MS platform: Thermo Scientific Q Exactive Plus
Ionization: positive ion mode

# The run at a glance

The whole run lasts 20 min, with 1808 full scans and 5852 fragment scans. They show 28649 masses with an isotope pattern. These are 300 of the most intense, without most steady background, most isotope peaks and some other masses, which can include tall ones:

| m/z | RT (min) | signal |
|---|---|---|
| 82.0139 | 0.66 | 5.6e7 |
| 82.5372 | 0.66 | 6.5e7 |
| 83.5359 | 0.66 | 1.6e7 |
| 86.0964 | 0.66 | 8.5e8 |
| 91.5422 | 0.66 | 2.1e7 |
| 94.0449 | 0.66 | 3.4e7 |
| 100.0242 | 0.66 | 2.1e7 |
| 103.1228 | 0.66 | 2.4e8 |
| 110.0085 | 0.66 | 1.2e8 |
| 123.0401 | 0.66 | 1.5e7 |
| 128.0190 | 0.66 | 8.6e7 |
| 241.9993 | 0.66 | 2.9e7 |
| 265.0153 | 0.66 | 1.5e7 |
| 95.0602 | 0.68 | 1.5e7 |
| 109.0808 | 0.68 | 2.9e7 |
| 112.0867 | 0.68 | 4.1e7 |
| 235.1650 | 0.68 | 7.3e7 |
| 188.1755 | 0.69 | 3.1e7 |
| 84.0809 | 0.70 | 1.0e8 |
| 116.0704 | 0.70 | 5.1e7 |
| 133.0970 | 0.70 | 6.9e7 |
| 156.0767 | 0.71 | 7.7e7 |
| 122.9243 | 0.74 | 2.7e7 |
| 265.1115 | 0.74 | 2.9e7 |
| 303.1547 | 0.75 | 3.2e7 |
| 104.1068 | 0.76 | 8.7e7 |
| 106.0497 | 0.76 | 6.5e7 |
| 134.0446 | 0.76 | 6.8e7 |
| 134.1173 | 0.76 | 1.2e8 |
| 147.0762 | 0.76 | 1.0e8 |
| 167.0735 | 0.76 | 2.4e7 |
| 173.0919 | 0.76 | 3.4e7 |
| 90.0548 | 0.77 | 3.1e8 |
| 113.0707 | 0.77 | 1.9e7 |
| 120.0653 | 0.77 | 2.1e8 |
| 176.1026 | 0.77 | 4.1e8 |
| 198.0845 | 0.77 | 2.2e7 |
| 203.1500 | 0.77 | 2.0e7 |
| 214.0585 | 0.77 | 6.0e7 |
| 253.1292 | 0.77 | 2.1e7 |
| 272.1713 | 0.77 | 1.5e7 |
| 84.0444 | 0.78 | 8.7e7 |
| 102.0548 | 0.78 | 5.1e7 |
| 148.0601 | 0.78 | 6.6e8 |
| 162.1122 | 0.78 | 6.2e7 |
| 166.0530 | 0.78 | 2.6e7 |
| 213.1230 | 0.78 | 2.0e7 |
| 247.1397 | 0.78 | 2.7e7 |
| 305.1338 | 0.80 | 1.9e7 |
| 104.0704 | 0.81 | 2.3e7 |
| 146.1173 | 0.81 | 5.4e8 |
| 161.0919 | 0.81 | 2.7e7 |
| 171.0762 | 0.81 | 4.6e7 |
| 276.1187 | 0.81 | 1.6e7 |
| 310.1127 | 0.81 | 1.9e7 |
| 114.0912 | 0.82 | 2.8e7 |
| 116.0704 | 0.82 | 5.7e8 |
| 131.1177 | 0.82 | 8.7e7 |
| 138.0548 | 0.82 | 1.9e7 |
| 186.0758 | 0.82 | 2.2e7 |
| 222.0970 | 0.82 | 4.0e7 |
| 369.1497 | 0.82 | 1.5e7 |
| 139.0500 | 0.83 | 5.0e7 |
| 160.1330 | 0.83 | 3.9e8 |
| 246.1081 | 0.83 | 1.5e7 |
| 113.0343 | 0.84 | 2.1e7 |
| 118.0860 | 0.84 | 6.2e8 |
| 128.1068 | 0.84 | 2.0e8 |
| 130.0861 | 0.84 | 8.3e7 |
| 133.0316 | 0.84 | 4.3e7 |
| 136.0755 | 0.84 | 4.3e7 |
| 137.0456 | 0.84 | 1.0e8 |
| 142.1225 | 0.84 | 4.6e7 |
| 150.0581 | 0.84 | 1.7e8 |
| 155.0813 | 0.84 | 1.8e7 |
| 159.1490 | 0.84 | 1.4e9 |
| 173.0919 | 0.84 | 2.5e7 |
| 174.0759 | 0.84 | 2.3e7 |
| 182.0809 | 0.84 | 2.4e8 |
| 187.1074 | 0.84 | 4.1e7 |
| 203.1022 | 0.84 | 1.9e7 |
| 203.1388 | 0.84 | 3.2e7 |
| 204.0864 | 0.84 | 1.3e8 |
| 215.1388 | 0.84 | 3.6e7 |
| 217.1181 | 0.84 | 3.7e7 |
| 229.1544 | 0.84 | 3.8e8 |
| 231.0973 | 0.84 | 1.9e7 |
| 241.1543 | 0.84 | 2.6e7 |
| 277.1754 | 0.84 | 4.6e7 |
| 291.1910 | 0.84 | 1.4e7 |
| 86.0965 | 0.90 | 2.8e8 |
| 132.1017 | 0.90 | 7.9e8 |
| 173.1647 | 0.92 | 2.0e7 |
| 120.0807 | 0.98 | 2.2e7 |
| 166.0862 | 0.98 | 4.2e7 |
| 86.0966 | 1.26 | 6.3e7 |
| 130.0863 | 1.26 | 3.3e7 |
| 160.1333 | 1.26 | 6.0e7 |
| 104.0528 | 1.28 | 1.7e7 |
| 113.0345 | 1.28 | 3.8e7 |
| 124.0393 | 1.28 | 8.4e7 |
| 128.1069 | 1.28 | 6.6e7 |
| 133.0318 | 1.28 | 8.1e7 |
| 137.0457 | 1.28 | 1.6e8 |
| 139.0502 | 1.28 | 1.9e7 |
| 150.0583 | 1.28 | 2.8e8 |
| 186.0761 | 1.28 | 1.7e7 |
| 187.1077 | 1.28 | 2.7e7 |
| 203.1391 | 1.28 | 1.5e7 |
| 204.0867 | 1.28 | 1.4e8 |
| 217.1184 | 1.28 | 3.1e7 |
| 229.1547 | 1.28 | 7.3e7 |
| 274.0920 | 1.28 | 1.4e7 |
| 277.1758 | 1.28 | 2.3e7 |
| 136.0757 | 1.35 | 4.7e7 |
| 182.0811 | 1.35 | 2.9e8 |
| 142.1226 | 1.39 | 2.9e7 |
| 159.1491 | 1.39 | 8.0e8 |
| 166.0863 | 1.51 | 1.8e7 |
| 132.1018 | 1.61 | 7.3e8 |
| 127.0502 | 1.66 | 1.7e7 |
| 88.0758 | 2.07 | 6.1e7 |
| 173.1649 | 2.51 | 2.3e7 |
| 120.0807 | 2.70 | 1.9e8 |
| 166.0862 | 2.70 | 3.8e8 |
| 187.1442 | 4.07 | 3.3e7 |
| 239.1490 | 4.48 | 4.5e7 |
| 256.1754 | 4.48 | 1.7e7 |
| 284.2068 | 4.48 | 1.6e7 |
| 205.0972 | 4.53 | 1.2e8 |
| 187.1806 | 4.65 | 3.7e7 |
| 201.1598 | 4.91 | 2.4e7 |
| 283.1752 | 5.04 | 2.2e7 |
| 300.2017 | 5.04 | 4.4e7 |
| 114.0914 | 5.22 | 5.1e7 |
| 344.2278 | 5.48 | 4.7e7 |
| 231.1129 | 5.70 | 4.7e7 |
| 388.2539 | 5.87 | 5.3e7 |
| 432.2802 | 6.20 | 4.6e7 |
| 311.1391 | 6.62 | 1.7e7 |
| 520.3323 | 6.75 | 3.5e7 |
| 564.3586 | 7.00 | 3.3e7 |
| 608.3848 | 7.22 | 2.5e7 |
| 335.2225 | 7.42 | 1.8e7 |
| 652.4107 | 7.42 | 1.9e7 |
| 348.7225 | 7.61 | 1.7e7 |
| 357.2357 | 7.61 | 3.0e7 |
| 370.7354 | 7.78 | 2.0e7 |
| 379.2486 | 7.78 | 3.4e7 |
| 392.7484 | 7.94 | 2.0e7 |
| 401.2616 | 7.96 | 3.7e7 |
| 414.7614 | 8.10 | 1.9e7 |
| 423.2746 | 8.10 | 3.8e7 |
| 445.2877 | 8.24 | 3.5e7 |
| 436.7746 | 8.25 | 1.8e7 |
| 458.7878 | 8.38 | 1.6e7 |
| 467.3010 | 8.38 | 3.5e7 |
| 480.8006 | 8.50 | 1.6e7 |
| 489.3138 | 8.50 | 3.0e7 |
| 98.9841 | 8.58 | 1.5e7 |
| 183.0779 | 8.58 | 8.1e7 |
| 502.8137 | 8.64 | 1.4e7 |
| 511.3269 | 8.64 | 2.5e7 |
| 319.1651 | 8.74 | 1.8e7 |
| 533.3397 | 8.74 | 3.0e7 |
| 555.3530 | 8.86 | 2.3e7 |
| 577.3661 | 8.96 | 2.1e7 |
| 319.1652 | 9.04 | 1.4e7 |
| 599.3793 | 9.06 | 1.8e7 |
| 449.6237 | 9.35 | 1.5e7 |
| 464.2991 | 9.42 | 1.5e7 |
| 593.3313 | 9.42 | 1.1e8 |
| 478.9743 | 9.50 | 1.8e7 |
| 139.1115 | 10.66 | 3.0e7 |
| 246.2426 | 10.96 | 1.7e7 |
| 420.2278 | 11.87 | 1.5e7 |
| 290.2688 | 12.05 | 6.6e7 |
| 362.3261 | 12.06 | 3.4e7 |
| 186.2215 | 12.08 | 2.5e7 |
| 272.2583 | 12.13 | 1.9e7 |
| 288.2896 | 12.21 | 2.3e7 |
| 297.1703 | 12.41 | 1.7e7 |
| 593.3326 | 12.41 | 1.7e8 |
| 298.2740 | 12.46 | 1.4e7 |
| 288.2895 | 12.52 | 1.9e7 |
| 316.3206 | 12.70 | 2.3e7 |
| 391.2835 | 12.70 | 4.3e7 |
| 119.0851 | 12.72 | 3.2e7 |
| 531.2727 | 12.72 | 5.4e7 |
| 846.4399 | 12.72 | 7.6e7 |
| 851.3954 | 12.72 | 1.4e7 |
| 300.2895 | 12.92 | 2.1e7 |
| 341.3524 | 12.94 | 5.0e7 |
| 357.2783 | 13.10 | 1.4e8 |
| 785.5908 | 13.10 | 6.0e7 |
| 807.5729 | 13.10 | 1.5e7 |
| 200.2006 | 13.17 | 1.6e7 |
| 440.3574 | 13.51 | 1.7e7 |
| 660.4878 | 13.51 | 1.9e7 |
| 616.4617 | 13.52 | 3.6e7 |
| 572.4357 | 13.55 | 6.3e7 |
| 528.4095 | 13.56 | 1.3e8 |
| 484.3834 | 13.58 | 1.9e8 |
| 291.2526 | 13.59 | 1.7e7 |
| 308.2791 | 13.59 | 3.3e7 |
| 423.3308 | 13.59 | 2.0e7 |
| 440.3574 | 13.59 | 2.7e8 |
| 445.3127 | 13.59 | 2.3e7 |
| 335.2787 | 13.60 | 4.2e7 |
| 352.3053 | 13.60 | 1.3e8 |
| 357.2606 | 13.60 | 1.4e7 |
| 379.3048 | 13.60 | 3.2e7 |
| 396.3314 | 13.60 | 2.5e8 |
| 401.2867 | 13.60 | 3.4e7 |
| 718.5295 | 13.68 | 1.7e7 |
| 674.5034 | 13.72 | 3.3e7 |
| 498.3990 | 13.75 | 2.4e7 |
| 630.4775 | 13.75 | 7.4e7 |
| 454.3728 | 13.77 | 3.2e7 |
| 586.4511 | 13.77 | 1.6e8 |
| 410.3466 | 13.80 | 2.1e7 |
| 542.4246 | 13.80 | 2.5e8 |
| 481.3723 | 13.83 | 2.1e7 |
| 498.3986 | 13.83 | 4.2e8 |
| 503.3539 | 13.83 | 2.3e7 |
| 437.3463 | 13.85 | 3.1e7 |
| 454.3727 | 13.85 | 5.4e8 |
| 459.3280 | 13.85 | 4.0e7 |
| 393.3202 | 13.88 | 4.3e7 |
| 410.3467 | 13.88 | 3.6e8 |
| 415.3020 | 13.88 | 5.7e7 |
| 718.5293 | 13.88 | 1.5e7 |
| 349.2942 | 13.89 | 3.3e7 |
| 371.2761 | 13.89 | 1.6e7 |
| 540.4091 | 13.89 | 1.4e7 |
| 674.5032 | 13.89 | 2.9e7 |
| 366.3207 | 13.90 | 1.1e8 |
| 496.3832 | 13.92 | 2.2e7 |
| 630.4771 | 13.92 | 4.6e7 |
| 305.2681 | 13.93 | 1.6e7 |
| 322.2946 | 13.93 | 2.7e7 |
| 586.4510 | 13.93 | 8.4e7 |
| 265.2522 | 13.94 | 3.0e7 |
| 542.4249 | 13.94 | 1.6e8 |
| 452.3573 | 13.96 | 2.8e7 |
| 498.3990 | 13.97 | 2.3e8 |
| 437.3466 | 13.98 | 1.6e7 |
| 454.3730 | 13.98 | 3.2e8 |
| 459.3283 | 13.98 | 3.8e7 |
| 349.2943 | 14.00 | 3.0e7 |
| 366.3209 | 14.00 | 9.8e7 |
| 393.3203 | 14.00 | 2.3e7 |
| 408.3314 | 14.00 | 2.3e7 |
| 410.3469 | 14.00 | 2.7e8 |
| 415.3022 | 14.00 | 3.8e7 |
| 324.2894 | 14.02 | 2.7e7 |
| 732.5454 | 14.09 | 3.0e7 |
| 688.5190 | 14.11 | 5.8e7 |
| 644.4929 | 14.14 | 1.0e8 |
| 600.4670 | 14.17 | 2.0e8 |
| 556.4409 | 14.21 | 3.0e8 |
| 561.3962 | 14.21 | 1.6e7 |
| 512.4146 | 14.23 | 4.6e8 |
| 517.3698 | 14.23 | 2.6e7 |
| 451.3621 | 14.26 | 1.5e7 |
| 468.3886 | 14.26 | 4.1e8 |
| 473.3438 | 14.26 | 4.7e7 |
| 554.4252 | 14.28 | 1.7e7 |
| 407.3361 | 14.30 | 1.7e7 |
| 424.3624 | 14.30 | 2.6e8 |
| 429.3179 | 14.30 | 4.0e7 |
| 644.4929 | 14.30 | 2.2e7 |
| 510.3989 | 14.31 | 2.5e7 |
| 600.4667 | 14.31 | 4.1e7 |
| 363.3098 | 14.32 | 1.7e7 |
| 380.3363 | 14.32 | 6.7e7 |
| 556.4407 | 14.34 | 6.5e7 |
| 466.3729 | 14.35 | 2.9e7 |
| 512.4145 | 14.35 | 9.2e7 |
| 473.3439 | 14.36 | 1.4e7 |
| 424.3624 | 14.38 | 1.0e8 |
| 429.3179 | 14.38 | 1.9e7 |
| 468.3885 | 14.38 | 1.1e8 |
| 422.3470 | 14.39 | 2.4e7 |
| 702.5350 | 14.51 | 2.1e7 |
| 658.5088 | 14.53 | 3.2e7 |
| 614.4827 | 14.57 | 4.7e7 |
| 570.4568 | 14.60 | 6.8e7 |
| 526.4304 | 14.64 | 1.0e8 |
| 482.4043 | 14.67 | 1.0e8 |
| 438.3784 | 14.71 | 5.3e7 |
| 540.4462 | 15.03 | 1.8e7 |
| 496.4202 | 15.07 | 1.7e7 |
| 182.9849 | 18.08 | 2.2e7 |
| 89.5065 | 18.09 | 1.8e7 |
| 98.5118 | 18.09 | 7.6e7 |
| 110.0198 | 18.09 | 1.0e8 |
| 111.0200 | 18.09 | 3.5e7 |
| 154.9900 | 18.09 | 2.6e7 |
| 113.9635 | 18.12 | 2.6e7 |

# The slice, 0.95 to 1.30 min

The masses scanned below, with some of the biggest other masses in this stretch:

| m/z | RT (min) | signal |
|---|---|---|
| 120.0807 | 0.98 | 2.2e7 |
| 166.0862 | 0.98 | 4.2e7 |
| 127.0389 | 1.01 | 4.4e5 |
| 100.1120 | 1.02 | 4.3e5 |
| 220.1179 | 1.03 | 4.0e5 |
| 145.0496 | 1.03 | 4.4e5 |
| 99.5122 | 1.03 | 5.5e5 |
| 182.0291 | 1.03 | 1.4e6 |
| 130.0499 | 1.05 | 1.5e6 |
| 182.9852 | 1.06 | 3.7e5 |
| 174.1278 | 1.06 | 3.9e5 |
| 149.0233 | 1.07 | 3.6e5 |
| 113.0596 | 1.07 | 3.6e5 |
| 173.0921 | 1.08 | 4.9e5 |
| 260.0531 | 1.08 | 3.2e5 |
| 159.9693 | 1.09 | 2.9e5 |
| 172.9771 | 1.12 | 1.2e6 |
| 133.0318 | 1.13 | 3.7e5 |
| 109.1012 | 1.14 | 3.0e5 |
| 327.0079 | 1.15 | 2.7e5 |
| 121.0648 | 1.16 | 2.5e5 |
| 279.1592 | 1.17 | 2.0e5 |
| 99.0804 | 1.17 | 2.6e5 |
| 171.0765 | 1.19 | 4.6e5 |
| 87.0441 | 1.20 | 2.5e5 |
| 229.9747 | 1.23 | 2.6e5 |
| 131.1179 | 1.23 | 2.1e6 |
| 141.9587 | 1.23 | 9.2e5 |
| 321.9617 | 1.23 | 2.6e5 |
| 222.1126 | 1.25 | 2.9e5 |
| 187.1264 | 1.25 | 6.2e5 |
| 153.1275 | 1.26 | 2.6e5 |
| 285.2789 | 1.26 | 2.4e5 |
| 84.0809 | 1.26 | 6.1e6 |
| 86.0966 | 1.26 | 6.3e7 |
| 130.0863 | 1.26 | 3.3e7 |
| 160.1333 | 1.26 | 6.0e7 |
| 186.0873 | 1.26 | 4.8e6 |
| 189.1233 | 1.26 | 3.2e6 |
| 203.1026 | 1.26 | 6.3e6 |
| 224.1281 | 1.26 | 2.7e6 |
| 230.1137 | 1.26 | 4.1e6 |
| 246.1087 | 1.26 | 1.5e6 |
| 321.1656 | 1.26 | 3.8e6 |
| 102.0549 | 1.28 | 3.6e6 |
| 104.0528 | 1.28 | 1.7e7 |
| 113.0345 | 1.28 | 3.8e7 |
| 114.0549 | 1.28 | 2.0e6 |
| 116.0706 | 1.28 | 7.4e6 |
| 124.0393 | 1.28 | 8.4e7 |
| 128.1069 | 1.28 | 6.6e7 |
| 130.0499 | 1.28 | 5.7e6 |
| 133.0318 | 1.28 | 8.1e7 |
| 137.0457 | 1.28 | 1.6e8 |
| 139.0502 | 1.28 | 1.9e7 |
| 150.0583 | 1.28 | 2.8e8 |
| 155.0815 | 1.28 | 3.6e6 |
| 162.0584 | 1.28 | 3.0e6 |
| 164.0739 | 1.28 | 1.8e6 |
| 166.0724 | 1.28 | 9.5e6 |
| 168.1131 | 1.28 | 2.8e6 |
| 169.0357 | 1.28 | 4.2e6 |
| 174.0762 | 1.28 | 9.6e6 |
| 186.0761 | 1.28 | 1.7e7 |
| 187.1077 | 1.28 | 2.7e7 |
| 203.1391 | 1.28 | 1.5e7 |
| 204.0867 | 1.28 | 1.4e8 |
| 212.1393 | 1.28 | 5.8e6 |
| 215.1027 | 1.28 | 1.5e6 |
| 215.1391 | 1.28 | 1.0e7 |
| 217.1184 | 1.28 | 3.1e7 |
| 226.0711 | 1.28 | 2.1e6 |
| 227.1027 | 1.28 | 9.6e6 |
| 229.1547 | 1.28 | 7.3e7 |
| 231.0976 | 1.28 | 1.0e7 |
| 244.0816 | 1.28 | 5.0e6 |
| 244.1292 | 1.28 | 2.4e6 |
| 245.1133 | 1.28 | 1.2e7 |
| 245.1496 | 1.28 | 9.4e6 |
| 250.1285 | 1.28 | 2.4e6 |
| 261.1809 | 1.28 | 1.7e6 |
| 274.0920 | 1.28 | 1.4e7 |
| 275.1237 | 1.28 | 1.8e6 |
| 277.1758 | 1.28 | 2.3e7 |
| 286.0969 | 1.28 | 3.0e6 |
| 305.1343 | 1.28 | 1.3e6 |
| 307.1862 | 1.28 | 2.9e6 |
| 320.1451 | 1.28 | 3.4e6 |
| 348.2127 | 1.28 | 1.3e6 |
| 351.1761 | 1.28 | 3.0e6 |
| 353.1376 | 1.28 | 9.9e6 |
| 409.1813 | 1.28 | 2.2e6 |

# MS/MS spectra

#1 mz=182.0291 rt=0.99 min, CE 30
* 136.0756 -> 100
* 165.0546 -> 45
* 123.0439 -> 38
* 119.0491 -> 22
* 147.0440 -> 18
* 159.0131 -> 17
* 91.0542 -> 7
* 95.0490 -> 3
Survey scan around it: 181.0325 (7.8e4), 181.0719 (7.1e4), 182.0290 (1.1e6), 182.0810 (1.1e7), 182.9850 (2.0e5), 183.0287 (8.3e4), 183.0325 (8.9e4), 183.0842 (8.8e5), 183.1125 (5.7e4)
Unknown. The spectrum may be mixed.

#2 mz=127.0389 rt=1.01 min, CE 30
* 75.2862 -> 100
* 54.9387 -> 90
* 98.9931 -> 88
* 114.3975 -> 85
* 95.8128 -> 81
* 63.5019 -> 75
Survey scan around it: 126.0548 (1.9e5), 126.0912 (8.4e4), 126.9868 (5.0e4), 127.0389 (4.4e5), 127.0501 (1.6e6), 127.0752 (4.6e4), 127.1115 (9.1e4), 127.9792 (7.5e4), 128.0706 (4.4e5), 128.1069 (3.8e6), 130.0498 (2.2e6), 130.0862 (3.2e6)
Composition C6H7O3+; not identified further. This ion alone may not settle the call. Some main peaks are unassigned, so the spectrum may be mixed. The spectrum may be mixed.

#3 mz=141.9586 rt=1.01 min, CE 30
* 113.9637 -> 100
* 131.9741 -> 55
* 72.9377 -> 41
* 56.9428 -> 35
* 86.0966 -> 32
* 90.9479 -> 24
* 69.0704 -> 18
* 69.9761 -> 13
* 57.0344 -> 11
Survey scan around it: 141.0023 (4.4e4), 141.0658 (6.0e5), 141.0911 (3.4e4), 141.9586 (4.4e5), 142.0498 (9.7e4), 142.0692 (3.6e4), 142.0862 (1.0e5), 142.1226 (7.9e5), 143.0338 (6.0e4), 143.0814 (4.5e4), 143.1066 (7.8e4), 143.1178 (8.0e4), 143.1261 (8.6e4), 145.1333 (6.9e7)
Likely inorganic or metal-containing ion. Confidence 0.80. The spectrum may be mixed.

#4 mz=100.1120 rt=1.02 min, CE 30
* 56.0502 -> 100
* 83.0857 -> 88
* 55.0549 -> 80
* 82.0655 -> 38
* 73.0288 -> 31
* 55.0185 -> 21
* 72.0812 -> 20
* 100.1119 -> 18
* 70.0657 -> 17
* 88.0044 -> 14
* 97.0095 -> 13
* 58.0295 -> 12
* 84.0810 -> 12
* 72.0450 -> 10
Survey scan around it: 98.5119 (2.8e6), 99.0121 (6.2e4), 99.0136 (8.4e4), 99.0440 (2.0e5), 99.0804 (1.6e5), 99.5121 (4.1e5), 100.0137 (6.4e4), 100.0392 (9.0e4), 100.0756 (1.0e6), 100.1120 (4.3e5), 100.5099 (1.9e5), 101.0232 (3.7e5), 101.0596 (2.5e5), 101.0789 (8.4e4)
Likely formula C6H13N ([M+H]+, ion C6H14N+). Confidence 0.96.
Assigned peaks:
100.1119 precursor
84.0810 C5H10N+ (loss of CH4)
83.0857 C6H11+ (loss of NH3)
72.0812 C4H10N+ (loss of C2H4)
70.0657 C4H8N+ (loss of C2H6)
56.0502 C3H6N+ (loss of C3H8)
55.0549 C4H7+ (loss of C2H7N)
Ranked candidates for C6H13N [M+H]+:
Cyclohexylamine, NC1CCCCC1 43%
other 57%

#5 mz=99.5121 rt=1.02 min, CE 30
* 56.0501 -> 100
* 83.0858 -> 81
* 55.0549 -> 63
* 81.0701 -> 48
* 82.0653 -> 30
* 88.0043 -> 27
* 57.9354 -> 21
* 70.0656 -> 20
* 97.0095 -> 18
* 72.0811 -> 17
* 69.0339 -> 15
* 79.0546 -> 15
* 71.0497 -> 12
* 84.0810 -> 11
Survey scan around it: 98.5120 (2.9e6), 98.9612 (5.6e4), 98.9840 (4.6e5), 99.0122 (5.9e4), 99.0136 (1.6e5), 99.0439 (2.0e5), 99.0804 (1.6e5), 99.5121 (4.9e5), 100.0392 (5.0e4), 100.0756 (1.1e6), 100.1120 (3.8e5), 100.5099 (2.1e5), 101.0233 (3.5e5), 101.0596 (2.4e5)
No annotation. The spectrum may be mixed.

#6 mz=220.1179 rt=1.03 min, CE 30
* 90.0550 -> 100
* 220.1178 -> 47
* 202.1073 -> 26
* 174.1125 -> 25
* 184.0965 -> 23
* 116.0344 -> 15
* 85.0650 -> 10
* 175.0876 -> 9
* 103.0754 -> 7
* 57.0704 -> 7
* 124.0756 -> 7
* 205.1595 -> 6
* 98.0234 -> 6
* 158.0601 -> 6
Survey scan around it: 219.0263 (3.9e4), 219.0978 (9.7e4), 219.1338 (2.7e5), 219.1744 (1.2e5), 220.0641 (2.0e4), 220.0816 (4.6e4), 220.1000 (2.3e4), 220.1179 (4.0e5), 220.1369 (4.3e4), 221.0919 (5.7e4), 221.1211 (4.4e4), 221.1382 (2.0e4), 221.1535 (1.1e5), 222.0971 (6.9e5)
C9H17NO5, [M+H]+: pantothenic acid or an isomer (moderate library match). CC(C)(CO)C(O)C(=O)NCCC(=O)O.
Assigned peaks:
220.1178 precursor
202.1073 C9H16NO4+ (loss of H2O)
184.0965 C9H14NO3+ (loss of 2 H2O)
174.1125 C8H16NO3+ (loss of CH2O2)
124.0756 C7H10NO+
116.0344 C4H6NO3+
103.0754 C5H11O2+
98.0234 C4H4NO2+
90.0550 C3H8NO2+
85.0650 C5H9O+
57.0704 C4H9+

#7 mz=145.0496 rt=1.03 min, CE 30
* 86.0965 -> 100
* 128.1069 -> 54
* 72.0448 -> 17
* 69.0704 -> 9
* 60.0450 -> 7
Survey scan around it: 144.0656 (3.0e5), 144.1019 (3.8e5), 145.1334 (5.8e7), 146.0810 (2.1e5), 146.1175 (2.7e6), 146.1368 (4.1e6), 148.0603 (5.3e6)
By mass alone: 72.0448 C3H6NO+, 69.0704 C5H9+. The spectrum may be mixed.

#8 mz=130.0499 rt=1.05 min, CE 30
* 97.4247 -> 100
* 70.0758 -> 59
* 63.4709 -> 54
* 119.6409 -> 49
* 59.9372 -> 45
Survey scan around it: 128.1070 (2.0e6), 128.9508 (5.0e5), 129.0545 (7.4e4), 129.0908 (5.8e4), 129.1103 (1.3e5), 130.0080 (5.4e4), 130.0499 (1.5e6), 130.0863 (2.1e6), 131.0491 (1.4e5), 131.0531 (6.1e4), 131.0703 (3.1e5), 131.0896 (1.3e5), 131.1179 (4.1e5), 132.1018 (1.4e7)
Best ion formula, uncertain: C5H8NO3+. A better scan would help confirm this. Some main peaks are unassigned, so the spectrum may be mixed. The spectrum may be mixed.

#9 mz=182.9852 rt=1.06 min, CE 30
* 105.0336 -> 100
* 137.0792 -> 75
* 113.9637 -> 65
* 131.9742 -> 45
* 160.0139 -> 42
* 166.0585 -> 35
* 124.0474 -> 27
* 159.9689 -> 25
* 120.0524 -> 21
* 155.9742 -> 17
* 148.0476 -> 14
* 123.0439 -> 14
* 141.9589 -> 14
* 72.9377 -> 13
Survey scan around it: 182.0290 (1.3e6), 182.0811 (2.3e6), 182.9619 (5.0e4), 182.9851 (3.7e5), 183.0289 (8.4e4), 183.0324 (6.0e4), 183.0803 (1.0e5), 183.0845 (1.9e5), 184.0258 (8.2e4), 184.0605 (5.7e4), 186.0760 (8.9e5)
Unknown. The spectrum may be mixed.

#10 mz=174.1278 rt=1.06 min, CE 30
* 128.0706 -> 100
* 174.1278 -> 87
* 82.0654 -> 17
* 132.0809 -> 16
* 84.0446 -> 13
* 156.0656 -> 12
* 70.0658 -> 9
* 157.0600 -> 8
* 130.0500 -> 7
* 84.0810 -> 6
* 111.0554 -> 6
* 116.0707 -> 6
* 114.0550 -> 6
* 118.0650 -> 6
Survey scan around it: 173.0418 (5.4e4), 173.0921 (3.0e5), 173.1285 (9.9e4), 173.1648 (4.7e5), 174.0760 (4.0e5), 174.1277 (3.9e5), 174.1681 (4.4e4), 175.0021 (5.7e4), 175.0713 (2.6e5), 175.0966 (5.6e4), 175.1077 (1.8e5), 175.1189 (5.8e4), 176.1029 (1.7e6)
Best ion formula, uncertain: C12H16N+. A better scan would help confirm this. The spectrum may be mixed.

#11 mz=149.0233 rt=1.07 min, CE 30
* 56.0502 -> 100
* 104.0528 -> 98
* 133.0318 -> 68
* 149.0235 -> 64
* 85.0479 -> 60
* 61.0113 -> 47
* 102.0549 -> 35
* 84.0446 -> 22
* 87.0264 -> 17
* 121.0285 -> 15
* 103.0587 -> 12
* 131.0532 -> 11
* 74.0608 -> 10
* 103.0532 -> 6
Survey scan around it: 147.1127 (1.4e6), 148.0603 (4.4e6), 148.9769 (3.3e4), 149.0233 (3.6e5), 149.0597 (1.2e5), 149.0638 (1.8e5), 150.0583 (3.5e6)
Best ion formula, uncertain: C8H5O3+. Some main peaks are unassigned, so the spectrum may be mixed. The spectrum may be mixed.

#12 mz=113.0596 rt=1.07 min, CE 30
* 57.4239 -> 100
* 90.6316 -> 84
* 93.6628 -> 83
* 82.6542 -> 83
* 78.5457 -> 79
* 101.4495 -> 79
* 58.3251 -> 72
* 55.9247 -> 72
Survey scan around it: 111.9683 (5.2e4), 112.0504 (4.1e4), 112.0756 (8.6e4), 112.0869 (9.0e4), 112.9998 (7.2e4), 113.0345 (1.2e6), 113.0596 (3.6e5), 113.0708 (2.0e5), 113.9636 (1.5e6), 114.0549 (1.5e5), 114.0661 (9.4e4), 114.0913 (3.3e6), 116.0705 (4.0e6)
Best ion formula, uncertain: C6H9O2+. A better scan would help confirm this. Some main peaks are unassigned, so the spectrum may be mixed. The spectrum may be mixed.

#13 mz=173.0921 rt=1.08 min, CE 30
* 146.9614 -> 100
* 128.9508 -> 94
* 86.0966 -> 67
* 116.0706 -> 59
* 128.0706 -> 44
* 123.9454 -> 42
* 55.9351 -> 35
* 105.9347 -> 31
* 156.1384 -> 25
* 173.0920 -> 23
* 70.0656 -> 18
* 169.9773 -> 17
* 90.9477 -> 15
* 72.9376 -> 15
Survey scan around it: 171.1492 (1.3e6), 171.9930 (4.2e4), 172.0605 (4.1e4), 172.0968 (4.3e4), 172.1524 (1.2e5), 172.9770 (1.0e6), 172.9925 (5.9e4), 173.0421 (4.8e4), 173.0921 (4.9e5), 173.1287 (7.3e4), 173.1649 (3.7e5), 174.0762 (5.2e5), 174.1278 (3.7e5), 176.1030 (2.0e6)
Likely Glycyl-L-proline, NCC(=O)N1CCCC1C(=O)O or a close isomer (C7H12N2O3, [M+H]+). Some main peaks are unassigned, so the spectrum may be mixed. The spectrum may be mixed.

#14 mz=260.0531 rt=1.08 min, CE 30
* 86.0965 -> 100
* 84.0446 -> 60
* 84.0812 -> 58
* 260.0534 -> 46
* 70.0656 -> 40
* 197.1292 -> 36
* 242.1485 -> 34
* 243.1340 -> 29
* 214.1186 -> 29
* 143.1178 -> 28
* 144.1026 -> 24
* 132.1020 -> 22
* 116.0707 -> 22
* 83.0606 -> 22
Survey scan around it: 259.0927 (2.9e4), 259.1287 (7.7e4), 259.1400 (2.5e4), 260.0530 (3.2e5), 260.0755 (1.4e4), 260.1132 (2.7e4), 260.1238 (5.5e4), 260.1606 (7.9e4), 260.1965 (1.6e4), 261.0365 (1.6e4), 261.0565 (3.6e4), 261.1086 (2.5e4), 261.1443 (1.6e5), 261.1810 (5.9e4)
Likely N-acetylglucosamine, CC(=O)NC1C(O)OC(CO)C(O)C1O or a close isomer (C8H15NO6, [M+K]+). Confidence 0.71. Class: Organooxygen compounds. This ion alone may not settle the call.
Assigned peaks:
260.0534 precursor
132.1020 C6H14NO2+
116.0707 C5H10NO2+
86.0965 C5H12N+
84.0812 C5H10N+
84.0446 C4H6NO+
70.0656 C4H8N+

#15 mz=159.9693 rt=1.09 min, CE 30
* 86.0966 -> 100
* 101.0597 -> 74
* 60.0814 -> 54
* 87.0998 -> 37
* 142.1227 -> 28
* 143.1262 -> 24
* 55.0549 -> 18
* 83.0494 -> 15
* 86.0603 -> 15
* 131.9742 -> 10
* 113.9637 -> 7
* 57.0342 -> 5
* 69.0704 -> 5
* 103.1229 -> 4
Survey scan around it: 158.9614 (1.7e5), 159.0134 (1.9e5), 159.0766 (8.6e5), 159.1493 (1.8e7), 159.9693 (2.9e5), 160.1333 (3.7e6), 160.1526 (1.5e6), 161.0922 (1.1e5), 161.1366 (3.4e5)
Probably not a sample metabolite as such: iron adduct ion, FeC3H6NO3+. A better scan would help confirm this. Confidence 0.95. The spectrum may be mixed.

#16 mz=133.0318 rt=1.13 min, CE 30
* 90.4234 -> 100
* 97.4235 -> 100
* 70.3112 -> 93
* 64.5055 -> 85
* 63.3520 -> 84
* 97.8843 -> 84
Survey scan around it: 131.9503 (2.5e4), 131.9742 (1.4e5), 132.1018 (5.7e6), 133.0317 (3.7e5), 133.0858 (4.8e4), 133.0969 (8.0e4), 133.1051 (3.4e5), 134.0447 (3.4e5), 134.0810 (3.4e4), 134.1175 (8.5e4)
Composition C5H9O2S+; not identified further. A better scan would help confirm this. Some main peaks are unassigned, so the spectrum may be mixed. The spectrum may be mixed.

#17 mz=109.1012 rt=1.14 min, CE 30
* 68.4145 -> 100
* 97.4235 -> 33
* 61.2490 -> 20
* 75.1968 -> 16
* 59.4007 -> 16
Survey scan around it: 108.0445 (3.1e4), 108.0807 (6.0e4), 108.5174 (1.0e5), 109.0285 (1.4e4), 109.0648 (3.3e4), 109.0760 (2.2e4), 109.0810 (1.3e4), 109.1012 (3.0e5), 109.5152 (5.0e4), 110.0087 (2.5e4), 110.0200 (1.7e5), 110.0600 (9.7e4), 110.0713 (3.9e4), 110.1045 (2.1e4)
Best ion formula, uncertain: C8H13+. May be an in-source fragment. Some main peaks are unassigned, so the spectrum may be mixed.

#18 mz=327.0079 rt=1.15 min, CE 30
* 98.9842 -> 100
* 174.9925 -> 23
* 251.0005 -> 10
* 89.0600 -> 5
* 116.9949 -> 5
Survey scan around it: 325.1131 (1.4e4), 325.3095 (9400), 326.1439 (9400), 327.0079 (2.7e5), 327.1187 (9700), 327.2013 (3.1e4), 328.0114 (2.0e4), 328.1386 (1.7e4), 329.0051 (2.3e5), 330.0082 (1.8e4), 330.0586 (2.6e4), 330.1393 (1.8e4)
Best ion formula, uncertain: C9H19Cl3O4P+. Confidence 0.80.
Ranked candidates for C9H18Cl3O4P [M+H]+:
Tris(2-chloropropyl) phosphate, CC(Cl)COP(=O)(OCC(C)Cl)OCC(C)Cl 19%
Tris(1-chloro-2-propyl)phosphate, CC(CCl)OP(=O)(OC(C)CCl)OC(C)CCl 17%
bis(1-chloropropan-2-yl) 2-chloropropyl phosphate, CC(Cl)COP(=O)(OC(C)CCl)OC(C)CCl 6%
1-chloropropan-2-yl bis(2-chloropropyl) phosphate, CC(Cl)COP(=O)(OCC(C)Cl)OC(C)CCl 4%
Tris(3-chloropropyl) phosphate, O=P(OCCCCl)(OCCCCl)OCCCCl 4%
other 50%

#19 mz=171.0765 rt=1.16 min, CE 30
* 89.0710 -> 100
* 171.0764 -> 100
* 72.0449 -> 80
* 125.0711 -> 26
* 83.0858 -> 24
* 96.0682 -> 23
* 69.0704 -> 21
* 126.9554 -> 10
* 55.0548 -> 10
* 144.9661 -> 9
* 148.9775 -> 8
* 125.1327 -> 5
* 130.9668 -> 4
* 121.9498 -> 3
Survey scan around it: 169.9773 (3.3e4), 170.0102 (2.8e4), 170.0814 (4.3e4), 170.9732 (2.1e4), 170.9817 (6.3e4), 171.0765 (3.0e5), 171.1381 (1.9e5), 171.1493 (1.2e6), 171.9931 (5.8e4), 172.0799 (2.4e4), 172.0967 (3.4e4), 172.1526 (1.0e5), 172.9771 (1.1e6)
Likely formula C7H10N2O3 ([M+H]+, ion C7H11N2O3+). Confidence 0.95.
Assigned peaks:
171.0764 precursor
125.0711 C6H9N2O+ (loss of CH2O2)
89.0710 C3H9N2O+ (loss of C4H2O2)
83.0858 C6H11+ (loss of CN2O3)
72.0449 C3H6NO+ (loss of C4H5NO2)
69.0704 C5H9+
55.0548 C4H7+
Ranked candidates for C7H10N2O3 [M+H]+:
1-methyl-5-imidazolelactic acid, Cn1cncc1CC(O)C(=O)O 51%
other 49%

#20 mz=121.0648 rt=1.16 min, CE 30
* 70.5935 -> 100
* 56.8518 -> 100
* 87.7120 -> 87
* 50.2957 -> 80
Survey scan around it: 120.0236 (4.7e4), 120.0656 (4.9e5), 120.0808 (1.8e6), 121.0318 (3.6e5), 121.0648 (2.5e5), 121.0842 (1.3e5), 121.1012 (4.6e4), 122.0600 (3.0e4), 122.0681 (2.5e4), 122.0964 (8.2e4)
Best ion formula, uncertain: C8H9O+. A better scan would help confirm this. Some main peaks are unassigned, so the spectrum may be mixed. The spectrum may be mixed.

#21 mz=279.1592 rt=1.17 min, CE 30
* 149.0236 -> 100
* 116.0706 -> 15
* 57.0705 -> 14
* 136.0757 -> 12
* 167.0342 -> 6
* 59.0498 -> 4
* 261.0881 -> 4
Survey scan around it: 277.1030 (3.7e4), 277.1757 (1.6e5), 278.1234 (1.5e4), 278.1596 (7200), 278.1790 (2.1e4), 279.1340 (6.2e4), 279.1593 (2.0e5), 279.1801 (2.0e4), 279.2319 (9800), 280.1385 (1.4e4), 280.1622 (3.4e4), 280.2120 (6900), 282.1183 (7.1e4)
Likely formula C16H22O4 ([M+H]+, ion C16H23O4+). Confidence 0.71.
Assigned peaks:
167.0342 C8H7O4+
149.0236 C8H5O3+
59.0498 C3H7O+
57.0705 C4H9+

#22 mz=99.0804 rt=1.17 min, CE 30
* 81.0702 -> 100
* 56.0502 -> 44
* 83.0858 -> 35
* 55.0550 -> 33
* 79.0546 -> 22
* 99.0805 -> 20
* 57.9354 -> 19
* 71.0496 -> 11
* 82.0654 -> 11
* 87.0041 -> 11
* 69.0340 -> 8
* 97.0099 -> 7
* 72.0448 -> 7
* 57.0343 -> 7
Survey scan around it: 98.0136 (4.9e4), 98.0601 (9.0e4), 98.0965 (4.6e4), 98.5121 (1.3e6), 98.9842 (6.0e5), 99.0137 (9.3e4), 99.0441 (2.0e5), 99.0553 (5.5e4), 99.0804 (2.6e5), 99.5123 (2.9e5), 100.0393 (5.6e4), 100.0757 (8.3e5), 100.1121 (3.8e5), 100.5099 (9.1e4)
Likely formula C6H10O ([M+H]+, ion C6H11O+). Confidence 0.97.
Assigned peaks:
99.0805 precursor
81.0702 C6H9+ (loss of H2O)
71.0496 C4H7O+ (loss of C2H4)
69.0340 C4H5O+ (loss of C2H6)
57.0343 C3H5O+ (loss of C3H6)
55.0550 C4H7+ (loss of C2H4O)
Ranked candidates for C6H10O [M+H]+:
Cyclohexanone, O=C1CCCCC1 35%
4-Hexenal, CC=CCCC=O 7%
other 58%

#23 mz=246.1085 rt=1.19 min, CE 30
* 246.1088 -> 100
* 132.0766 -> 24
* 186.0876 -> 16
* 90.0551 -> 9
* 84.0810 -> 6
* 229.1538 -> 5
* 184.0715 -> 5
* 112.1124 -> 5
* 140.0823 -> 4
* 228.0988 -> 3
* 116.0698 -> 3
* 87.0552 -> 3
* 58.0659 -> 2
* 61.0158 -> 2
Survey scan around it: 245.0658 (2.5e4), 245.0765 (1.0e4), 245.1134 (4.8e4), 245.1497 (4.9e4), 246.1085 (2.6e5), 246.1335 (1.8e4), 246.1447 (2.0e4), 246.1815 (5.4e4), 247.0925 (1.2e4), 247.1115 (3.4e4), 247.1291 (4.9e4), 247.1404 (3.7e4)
Best ion formula, uncertain: C9H16N3O5+. Confidence 0.54.
Assigned peaks:
246.1088 precursor
228.0988 C9H14N3O4+ (loss of H2O)
186.0876 C7H12N3O3+ (loss of C2H4O2)
184.0715 C7H10N3O3+ (loss of C2H6O2)
140.0823 C6H10N3O+
132.0766 C4H10N3O2+
116.0698 C5H10NO2+
112.1124 C7H14N+
90.0551 C3H8NO2+
87.0552 C3H7N2O+
84.0810 C5H10N+
58.0659 C3H8N+
Ranked candidates for C9H15N3O5 [M+H]+:
CN(CC(=O)O)C(=N)NCCCC(=O)C(=O)O (in silico) 18%
other 82%

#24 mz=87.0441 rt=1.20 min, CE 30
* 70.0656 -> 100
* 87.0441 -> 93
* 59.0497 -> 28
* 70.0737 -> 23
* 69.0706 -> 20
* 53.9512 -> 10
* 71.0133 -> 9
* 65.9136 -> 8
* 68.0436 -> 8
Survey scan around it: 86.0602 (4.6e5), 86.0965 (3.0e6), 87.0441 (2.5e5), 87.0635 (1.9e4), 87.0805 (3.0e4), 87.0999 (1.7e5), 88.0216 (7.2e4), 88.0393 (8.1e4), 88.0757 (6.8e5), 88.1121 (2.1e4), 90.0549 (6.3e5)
By mass alone: 71.0133 C3H3O2+, 59.0497 C3H7O+. The spectrum may be mixed.

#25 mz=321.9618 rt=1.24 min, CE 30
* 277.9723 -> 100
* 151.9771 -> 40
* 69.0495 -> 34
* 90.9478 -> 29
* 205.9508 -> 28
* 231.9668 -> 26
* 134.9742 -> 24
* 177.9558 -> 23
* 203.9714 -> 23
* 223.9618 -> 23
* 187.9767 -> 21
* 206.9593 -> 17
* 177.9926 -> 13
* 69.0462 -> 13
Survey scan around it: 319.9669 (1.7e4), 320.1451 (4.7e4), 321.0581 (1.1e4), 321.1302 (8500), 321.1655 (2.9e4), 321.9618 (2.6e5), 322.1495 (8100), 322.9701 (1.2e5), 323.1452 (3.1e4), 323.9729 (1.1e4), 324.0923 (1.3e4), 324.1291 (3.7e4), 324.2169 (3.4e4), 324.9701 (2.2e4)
Likely inorganic or metal-containing ion. Confidence 0.65.

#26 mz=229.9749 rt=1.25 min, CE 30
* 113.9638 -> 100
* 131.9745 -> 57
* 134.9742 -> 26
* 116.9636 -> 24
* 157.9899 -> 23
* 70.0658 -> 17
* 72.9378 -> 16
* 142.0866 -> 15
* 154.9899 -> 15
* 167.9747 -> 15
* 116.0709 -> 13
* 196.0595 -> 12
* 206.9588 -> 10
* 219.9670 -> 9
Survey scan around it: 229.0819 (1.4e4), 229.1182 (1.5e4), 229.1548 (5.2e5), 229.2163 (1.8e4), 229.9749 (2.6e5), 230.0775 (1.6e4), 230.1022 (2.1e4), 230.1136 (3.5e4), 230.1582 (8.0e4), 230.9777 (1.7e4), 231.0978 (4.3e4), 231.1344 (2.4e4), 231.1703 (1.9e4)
Likely inorganic or metal-containing ion. Confidence 0.80.

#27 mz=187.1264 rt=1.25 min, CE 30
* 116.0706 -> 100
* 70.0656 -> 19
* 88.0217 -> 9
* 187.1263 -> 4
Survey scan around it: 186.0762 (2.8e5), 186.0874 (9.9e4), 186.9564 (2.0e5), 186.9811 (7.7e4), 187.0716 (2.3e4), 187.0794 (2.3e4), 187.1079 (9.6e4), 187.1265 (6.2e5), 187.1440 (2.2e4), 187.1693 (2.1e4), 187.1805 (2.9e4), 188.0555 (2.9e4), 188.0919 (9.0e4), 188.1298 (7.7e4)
Best ion formula, uncertain: C9H19N2S+. A better scan would help confirm this. Some main peaks are unassigned, so the spectrum may be mixed.

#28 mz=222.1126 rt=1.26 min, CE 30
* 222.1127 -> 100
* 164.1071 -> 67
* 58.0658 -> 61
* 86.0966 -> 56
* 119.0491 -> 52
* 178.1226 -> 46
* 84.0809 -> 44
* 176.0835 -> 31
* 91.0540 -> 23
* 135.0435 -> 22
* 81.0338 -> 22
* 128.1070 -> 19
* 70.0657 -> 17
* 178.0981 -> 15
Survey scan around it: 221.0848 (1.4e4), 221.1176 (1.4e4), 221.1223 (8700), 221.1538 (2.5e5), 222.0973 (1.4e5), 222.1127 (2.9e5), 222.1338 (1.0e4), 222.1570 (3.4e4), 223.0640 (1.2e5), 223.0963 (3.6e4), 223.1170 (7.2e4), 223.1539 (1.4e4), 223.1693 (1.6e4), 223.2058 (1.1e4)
Best ion formula, uncertain: C12H16NO3+. Confidence 0.89.
Assigned peaks:
222.1127 precursor
178.1226 C11H16NO+ (loss of CO2)
178.0981 C11H14O2+•
176.0835 C11H12O2+•
164.1071 C10H14NO+ (loss of C2H2O2)
135.0435 C8H7O2+ (loss of C4H9NO)
119.0491 C8H7O+
91.0540 C7H7+
86.0966 C5H12N+
84.0809 C5H10N+
81.0338 C5H5O+
70.0657 C4H8N+
58.0658 C3H8N+

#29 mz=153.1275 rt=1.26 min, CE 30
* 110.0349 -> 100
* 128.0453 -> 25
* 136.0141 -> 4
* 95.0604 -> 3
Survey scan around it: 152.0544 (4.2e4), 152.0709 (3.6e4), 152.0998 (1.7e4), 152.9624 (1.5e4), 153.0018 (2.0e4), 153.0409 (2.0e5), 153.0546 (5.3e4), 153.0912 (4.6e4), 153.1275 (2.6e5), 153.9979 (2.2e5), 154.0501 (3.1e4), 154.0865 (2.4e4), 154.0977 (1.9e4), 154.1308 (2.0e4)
Best ion formula, uncertain: C10H17O+. A better scan would help confirm this. The spectrum may be mixed.

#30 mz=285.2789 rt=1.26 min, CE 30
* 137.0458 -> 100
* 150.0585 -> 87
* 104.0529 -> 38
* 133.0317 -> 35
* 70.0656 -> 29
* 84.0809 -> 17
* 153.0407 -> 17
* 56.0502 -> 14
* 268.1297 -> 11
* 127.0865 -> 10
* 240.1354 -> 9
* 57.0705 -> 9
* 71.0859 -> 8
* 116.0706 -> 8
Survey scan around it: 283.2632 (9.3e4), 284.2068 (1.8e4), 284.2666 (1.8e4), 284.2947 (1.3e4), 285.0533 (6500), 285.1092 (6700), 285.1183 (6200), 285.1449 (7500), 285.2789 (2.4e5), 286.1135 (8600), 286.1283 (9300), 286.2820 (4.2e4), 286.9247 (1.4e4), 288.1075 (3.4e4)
By mass alone: 84.0809 C5H10N+, 71.0859 C5H11+, 70.0656 C4H8N+, 57.0705 C4H9+. Often a marker: 84.0809 (lysine or pipecolate immonium), 70.0656 (proline immonium); isomers are possible.

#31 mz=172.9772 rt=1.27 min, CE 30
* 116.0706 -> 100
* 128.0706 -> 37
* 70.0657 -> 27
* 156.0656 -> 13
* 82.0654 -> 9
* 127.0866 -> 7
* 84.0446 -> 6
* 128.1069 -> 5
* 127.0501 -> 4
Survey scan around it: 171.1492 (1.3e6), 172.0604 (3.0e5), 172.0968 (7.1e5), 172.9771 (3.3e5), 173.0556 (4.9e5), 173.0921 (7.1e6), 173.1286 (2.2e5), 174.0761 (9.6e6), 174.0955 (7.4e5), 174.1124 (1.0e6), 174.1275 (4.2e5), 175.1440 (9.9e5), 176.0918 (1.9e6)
Likely inorganic or metal-containing ion. A better scan would help confirm this. Confidence 0.78. The spectrum may be mixed.

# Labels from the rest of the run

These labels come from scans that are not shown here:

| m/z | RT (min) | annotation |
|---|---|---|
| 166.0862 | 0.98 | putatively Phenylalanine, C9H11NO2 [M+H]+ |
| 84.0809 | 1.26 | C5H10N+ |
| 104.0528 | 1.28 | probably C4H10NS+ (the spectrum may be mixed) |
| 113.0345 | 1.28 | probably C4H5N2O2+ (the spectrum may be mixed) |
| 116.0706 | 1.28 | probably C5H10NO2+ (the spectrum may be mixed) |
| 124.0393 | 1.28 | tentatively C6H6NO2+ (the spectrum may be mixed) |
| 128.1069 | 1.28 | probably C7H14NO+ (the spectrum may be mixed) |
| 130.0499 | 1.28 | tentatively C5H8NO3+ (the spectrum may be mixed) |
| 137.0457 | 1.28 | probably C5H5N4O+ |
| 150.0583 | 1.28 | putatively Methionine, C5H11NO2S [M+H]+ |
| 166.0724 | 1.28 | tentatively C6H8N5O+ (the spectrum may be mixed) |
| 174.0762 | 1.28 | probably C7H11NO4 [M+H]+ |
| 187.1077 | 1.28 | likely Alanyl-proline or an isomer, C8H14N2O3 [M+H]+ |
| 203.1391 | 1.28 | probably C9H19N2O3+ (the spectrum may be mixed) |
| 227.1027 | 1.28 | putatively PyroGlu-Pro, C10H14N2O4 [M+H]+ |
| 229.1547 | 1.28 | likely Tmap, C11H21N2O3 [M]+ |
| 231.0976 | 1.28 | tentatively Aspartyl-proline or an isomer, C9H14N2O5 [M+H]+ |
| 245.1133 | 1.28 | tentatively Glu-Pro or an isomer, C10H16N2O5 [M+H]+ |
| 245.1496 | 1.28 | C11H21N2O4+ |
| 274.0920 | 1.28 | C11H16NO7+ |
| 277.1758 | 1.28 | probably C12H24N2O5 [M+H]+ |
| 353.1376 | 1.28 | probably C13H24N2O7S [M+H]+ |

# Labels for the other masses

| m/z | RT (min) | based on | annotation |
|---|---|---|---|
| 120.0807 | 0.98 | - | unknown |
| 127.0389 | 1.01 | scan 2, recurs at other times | probably C6H7O3+ (the spectrum may be mixed) (perhaps background, or a peak's tail) |
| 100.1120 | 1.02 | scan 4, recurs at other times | probably C6H13N [M+H]+ (perhaps background, or a peak's tail) |
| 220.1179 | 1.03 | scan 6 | tentatively pantothenic acid or an isomer, C9H17NO5 [M+H]+ |
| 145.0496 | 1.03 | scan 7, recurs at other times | unknown (perhaps background, or a peak's tail) |
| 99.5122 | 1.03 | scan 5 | unknown |
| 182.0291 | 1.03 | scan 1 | unknown |
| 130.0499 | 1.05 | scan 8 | tentatively C5H8NO3+ (the spectrum may be mixed) |
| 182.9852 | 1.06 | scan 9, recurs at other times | unknown (perhaps background, or a peak's tail) |
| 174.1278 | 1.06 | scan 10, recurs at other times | tentatively C12H16N+ (the spectrum may be mixed) (perhaps background, or a peak's tail) |
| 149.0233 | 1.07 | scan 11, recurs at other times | tentatively C8H5O3+ (the spectrum may be mixed) (perhaps background, or a peak's tail) |
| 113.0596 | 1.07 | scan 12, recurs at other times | tentatively C6H9O2+ (the spectrum may be mixed) (perhaps background, or a peak's tail) |
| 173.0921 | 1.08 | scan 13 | likely Glycyl-L-proline or an isomer, C7H12N2O3 [M+H]+ (the spectrum may be mixed) |
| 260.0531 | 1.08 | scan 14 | likely N-acetylglucosamine or an isomer, C8H15NO6 [M+K]+ |
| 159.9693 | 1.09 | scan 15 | probably an iron adduct ion |
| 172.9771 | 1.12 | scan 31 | probably an inorganic or metal-containing ion |
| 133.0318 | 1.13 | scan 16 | probably C5H9O2S+ (the spectrum may be mixed) |
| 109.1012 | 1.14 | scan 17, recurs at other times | tentatively C8H13+ (the spectrum may be mixed) (perhaps background, or a peak's tail) |
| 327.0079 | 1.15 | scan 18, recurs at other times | tentatively C9H19Cl3O4P+ (perhaps background, or a peak's tail) |
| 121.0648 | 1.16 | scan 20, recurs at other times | tentatively C8H9O+ (the spectrum may be mixed) (perhaps background, or a peak's tail) |
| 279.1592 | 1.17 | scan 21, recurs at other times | probably C16H22O4 [M+H]+ (perhaps background, or a peak's tail) |
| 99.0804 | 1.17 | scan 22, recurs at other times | probably C6H10O [M+H]+ (perhaps background, or a peak's tail) |
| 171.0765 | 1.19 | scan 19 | probably C7H10N2O3 [M+H]+ |
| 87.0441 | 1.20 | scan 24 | unknown |
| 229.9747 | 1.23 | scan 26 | probably an inorganic or metal-containing ion |
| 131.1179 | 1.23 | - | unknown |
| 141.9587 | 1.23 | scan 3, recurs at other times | probably an inorganic or metal-containing ion (perhaps background, or a peak's tail) |
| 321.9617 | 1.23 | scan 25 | probably an inorganic or metal-containing ion |
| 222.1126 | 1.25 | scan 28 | tentatively C12H16NO3+ |
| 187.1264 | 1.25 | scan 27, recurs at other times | tentatively C9H19N2S+ (the spectrum may be mixed) (perhaps background, or a peak's tail) |
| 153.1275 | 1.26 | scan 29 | tentatively C10H17O+ (the spectrum may be mixed) |
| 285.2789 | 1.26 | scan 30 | unknown |
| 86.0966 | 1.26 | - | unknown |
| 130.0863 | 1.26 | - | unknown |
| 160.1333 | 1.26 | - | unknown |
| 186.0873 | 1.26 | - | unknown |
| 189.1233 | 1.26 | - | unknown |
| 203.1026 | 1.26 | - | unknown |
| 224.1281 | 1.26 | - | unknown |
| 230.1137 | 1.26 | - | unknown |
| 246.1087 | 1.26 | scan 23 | tentatively C9H16N3O5+ |
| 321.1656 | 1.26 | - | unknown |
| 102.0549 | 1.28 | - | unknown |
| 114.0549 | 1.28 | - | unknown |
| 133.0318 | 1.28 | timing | probably [M+H-NH3]+ of the molecule that gives 150.0583 (putatively Methionine) |
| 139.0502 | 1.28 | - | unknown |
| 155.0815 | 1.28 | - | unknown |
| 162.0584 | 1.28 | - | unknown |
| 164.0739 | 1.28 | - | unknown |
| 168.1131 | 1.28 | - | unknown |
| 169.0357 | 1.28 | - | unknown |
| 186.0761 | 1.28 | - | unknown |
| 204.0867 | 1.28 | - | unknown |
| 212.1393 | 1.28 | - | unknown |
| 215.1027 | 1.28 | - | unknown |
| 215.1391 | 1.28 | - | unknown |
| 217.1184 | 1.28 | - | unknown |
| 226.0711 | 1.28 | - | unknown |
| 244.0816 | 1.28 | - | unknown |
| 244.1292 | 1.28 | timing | probably [M+NH4]+ of the molecule that gives 227.1027 (putatively PyroGlu-Pro) |
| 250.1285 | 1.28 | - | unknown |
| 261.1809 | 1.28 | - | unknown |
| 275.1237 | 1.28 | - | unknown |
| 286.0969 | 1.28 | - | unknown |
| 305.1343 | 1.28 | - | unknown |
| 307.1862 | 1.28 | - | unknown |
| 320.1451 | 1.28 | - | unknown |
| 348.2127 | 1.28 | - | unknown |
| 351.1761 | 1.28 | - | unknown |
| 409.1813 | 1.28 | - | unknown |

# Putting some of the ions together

- At 1.28 min, 2 masses probably come from one molecule, putatively Methionine (C5H11NO2S): 150.0583 [M+H]+ and 133.0318 [M+H-NH3]+.
- At 1.28 min, 2 masses probably come from one molecule, putatively PyroGlu-Pro (C10H14N2O4): 227.1027 [M+H]+ and 244.1292 [M+NH4]+.